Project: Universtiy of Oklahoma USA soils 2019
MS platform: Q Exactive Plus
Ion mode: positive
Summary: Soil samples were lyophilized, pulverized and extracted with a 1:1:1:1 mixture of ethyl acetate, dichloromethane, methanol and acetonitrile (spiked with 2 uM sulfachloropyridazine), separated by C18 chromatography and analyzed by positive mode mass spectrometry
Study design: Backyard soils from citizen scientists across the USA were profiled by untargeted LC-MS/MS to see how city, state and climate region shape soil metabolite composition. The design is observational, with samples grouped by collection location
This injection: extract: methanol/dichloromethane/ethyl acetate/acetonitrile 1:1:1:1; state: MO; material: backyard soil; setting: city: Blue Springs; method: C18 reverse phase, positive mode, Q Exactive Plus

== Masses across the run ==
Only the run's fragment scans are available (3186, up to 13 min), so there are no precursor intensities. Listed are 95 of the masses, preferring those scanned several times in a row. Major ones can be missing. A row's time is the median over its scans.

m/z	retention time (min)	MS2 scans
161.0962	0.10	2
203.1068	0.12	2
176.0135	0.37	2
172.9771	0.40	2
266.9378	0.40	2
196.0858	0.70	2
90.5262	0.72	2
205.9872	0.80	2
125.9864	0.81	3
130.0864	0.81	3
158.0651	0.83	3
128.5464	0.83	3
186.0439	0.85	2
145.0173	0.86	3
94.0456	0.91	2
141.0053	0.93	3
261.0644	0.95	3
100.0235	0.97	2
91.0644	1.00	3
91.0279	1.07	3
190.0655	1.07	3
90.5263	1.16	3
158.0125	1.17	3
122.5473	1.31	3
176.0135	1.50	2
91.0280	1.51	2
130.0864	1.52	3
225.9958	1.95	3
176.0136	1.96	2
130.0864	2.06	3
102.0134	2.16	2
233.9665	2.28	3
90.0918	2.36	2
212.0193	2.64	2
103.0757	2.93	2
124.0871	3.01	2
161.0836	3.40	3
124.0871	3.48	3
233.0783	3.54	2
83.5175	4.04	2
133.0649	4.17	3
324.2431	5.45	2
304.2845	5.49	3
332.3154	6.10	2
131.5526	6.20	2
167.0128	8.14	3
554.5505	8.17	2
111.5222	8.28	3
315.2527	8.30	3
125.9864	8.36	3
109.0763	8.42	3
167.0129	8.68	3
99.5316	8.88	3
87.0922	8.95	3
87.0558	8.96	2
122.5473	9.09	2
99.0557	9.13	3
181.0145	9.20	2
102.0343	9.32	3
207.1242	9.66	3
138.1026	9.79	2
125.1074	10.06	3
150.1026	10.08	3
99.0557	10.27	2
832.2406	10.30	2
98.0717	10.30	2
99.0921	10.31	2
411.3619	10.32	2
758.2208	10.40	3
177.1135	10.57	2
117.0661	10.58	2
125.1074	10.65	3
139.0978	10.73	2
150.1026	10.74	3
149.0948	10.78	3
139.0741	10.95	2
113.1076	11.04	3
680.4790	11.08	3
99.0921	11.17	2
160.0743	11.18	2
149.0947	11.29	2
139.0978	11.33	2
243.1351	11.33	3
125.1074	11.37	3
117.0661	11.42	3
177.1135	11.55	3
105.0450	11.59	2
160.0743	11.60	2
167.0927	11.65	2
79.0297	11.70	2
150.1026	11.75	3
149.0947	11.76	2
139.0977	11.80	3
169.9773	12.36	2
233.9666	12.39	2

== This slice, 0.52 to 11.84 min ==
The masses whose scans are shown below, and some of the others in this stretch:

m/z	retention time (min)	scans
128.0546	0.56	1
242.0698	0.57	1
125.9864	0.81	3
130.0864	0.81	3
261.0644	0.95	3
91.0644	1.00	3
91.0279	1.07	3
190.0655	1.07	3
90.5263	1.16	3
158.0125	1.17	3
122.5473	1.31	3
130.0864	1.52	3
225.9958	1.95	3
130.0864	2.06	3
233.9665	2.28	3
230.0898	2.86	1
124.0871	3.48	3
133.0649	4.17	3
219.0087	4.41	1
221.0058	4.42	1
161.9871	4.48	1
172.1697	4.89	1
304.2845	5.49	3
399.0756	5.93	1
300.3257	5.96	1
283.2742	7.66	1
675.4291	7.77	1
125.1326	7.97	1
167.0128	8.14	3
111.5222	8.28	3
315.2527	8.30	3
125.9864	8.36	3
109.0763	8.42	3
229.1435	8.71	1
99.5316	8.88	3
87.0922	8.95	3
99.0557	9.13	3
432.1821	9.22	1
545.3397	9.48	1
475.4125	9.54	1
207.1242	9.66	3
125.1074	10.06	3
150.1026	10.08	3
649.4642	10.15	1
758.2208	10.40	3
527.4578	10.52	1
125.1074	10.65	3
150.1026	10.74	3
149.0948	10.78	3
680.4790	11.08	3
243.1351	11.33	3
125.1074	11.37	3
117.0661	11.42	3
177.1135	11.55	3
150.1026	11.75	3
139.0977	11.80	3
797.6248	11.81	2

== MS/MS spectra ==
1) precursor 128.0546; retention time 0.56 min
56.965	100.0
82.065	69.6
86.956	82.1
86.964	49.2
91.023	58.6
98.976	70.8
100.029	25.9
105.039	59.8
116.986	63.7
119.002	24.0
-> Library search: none. Formula: undetermined. Low-mass fragments fit 82.065 C5H8N+.

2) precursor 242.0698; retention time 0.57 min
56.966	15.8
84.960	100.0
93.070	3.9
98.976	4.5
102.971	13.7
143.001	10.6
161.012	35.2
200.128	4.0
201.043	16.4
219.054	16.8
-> Probably not a sample metabolite as such: calcium adduct ion, CaC9H16NO4+. (p = 0.87)

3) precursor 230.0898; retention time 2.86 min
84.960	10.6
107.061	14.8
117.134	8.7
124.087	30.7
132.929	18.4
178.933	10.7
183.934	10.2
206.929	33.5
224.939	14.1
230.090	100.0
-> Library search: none. Formula: undetermined. Low-mass fragments fit 124.087 C6H10N3+, 107.061 C6H7N2+.

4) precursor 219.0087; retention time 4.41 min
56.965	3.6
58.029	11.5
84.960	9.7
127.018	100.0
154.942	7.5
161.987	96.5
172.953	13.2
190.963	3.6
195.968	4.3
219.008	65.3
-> Likely CNC(=O)Nc1ccc(Cl)c(Cl)c1 (C8H8Cl2N2O, [M+H]+). (p = 0.71).
Structure candidates for C8H8Cl2N2O [M+H]+, most likely first:
  71% CNC(=O)Nc1ccc(Cl)c(Cl)c1
  6% 1-(2,6-dichlorophenyl)-3-methylurea, CNC(=O)Nc1c(Cl)cccc1Cl
  23% none of these
Annotated peaks:
  219.008 C8H9Cl2N2O+ precursor
  161.987 C6H6Cl2N+ from *Nc1ccc(Cl)c(Cl)c1
  127.018 C6H6ClN+•
  84.960 CH3Cl2+
  58.029 C2H4NO+

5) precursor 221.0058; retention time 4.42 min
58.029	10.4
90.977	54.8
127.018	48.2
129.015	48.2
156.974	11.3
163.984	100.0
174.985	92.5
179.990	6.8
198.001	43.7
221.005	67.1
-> Composition C8H9Cl2N2O+; not identified further. The selected precursor is its M+2 isotope peak.

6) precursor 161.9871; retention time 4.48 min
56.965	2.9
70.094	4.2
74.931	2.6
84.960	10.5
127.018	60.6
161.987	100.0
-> [M+H]+ of C6H5Cl2N; best candidate, uncertain: 3,4-dichloroaniline, Nc1ccc(Cl)c(Cl)c1. (p = 0.68).
Structure candidates for C6H5Cl2N [M+H]+, most likely first:
  68% 3,4-dichloroaniline, Nc1ccc(Cl)c(Cl)c1
  3% 2,5-Dichloroaniline, Nc1cc(Cl)ccc1Cl
  3% 3,5-Dichloroaniline, Nc1cc(Cl)cc(Cl)c1
  26% none of these
Annotated peaks:
  161.987 C6H6Cl2N+ precursor
  127.018 C6H6ClN+•
  84.960 CH3Cl2+ (C5H3N lost)

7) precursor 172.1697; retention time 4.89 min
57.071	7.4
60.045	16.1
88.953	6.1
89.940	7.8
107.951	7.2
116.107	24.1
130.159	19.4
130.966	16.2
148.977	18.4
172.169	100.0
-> [M+H]+ of C10H21NO; best candidate, uncertain: N,N-Dibutylacetamide, CCCCN(CCCC)C(C)=O. (p = 0.67).
Structure candidates for C10H21NO [M+H]+, most likely first:
  67% N,N-Dibutylacetamide, CCCCN(CCCC)C(C)=O
  33% none of these
Annotated peaks:
  172.169 C10H22NO+ precursor
  130.159 C8H20N+ (C2H2O lost)
  116.107 C6H14NO+ (C4H8 lost)
  60.045 C2H6NO+
  57.071 C4H9+

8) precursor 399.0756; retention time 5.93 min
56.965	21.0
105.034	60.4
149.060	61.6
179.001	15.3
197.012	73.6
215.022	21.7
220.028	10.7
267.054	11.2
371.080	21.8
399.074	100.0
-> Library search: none. Tentative formulas, best first: C18H15N4O5S+ 0.31.

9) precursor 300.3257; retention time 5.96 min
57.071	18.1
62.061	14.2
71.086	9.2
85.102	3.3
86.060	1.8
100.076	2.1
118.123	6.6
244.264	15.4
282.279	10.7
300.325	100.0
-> C19H42NO+; most likely C19H41NO as [M+H]+. No structure assigned. (p = 0.72).
Annotated peaks:
  300.325 C19H42NO+ precursor
  244.264 C15H34NO+ (C4H8 lost)
  118.123 C6H16NO+
  85.102 C6H13+
  71.086 C5H11+
  62.061 C2H8NO+
  57.071 C4H9+

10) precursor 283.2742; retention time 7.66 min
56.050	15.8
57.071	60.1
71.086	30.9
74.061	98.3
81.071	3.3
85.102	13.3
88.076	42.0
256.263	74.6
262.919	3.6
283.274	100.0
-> C17H35N2O+; most likely C17H34N2O as [M+H]+. No structure assigned. (p = 0.71).
Annotated peaks:
  283.274 C17H35N2O+ precursor
  256.263 C16H34NO+ (HCN lost)
  88.076 C4H10NO+
  85.102 C6H13+
  74.061 C3H8NO+
  71.086 C5H11+
  57.071 C4H9+
  56.050 C3H6N+

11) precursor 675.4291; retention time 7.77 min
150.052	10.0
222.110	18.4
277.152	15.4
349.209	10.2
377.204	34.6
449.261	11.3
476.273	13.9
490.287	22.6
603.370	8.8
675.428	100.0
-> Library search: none. Formula: undetermined.

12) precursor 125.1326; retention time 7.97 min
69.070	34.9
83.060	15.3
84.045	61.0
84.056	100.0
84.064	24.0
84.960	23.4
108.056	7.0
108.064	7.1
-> Tentative composition C9H17+.

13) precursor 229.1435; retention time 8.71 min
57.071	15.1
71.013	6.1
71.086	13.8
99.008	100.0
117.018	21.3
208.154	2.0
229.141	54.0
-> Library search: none. Tentative formulas, best first: C12H21O4+ 0.89. Top candidate: [M+H]+ of C12H20O4. If C12H21O4+: fragment formulas: 117.018 C4H5O4+, 99.008 C4H3O3+, 71.086 C5H11+, 71.013 C3H3O2+, 57.071 C4H9+.

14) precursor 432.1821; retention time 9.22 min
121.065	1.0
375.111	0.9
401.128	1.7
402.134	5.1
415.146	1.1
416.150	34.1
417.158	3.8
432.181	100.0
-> Tentative composition C26H27N2O2S+. The selected precursor is its M+1 isotope peak.

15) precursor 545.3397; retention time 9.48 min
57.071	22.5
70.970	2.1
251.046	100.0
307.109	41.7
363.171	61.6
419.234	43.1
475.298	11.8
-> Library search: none. Tentative formulas, best first: C32H50O5P+ 0.32. Low-mass fragments fit 57.071 C4H9+.

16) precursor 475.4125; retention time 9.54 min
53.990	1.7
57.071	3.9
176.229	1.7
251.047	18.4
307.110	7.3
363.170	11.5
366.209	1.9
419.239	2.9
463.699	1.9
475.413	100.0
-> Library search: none. Formula: undetermined. Low-mass fragments fit 57.071 C4H9+.

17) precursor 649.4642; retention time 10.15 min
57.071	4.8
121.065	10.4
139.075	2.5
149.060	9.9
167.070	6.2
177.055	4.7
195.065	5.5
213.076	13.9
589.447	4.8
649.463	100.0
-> Tentative composition C42H64O3P+. The selected precursor is its M+2 isotope peak.

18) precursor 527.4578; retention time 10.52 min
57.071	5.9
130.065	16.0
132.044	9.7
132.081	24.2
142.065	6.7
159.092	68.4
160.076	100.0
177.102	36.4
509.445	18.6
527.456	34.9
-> [M+H]+ of C34H58N2O2; probably N-lignoceroyl-5-hydroxytryptamide, CCCCCCCCCCCCCCCCCCCCCCCC(=O)NCCc1c[nH]c2ccc(O)cc12 or a near isomer. (p = 0.77). Likely class: Indoles and derivatives.
Annotated peaks:
  527.456 C34H59N2O2+ precursor
  509.445 C34H57N2O+ (H2O lost)
  177.102 C10H13N2O+
  160.076 C10H10NO+
  159.092 C10H11N2+
  142.065 C10H8N+
  132.081 C9H10N+
  132.044 C8H6NO+
  130.065 C9H8N+
  57.071 C4H9+

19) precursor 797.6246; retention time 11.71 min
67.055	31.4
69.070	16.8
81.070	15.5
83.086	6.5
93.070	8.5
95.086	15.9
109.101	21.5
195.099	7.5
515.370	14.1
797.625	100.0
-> Tentative composition C48H86NaO7+. (p = 0.61).
Annotated peaks:
  797.625 C48H86NaO7+ precursor
  515.370 C30H52NaO5+
  195.099 C9H16NaO3+
  109.101 C8H13+
  95.086 C7H11+
  93.070 C7H9+
  83.086 C6H11+
  81.070 C6H9+
  69.070 C5H9+
  67.055 C5H7+

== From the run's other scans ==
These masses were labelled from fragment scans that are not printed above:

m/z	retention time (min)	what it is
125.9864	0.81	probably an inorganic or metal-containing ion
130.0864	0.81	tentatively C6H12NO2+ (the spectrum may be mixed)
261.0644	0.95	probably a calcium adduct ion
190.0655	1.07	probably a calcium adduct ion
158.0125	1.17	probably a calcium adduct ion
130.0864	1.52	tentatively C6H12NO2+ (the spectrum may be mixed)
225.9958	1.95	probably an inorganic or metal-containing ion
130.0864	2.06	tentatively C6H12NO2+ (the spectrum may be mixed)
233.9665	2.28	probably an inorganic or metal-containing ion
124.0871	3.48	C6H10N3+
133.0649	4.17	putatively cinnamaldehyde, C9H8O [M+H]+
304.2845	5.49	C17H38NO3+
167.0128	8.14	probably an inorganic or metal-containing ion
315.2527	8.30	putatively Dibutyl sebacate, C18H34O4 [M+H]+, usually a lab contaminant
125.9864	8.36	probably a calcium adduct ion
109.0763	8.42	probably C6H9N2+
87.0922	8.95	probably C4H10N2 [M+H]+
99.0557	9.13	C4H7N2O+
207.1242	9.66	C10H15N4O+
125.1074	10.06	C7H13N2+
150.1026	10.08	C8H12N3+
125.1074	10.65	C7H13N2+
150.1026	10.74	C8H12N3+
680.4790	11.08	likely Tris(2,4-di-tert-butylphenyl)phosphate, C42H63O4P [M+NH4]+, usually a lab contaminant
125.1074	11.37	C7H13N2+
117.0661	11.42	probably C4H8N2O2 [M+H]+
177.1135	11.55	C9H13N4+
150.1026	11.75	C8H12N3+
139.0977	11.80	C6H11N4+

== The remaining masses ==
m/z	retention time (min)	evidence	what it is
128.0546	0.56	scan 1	no label
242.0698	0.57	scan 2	probably a calcium adduct ion
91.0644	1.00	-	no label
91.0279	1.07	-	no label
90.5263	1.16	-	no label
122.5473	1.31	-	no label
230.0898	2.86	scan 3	no label
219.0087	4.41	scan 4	likely CNC(=O)Nc1ccc(Cl)c(Cl)c1, C8H8Cl2N2O [M+H]+
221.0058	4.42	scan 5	perhaps an isotope peak of C8H9Cl2N2O+
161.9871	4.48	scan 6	tentatively 3,4-dichloroaniline, C6H5Cl2N [M+H]+
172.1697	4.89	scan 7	tentatively N,N-Dibutylacetamide, C10H21NO [M+H]+, usually a lab contaminant
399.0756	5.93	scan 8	no label
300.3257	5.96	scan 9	probably C19H41NO [M+H]+
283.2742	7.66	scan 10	probably C17H34N2O [M+H]+
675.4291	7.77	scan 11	no label
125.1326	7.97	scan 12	tentatively C9H17+
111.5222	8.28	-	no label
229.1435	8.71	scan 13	no label
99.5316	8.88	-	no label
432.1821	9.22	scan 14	perhaps an isotope peak of C26H27N2O2S+
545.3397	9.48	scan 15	no label
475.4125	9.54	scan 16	no label
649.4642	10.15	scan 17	perhaps an isotope peak of C42H64O3P+
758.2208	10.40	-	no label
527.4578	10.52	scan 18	likely N-lignoceroyl-5-hydroxytryptamide or an isomer, C34H58N2O2 [M+H]+
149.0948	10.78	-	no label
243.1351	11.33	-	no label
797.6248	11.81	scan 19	tentatively C48H86NaO7+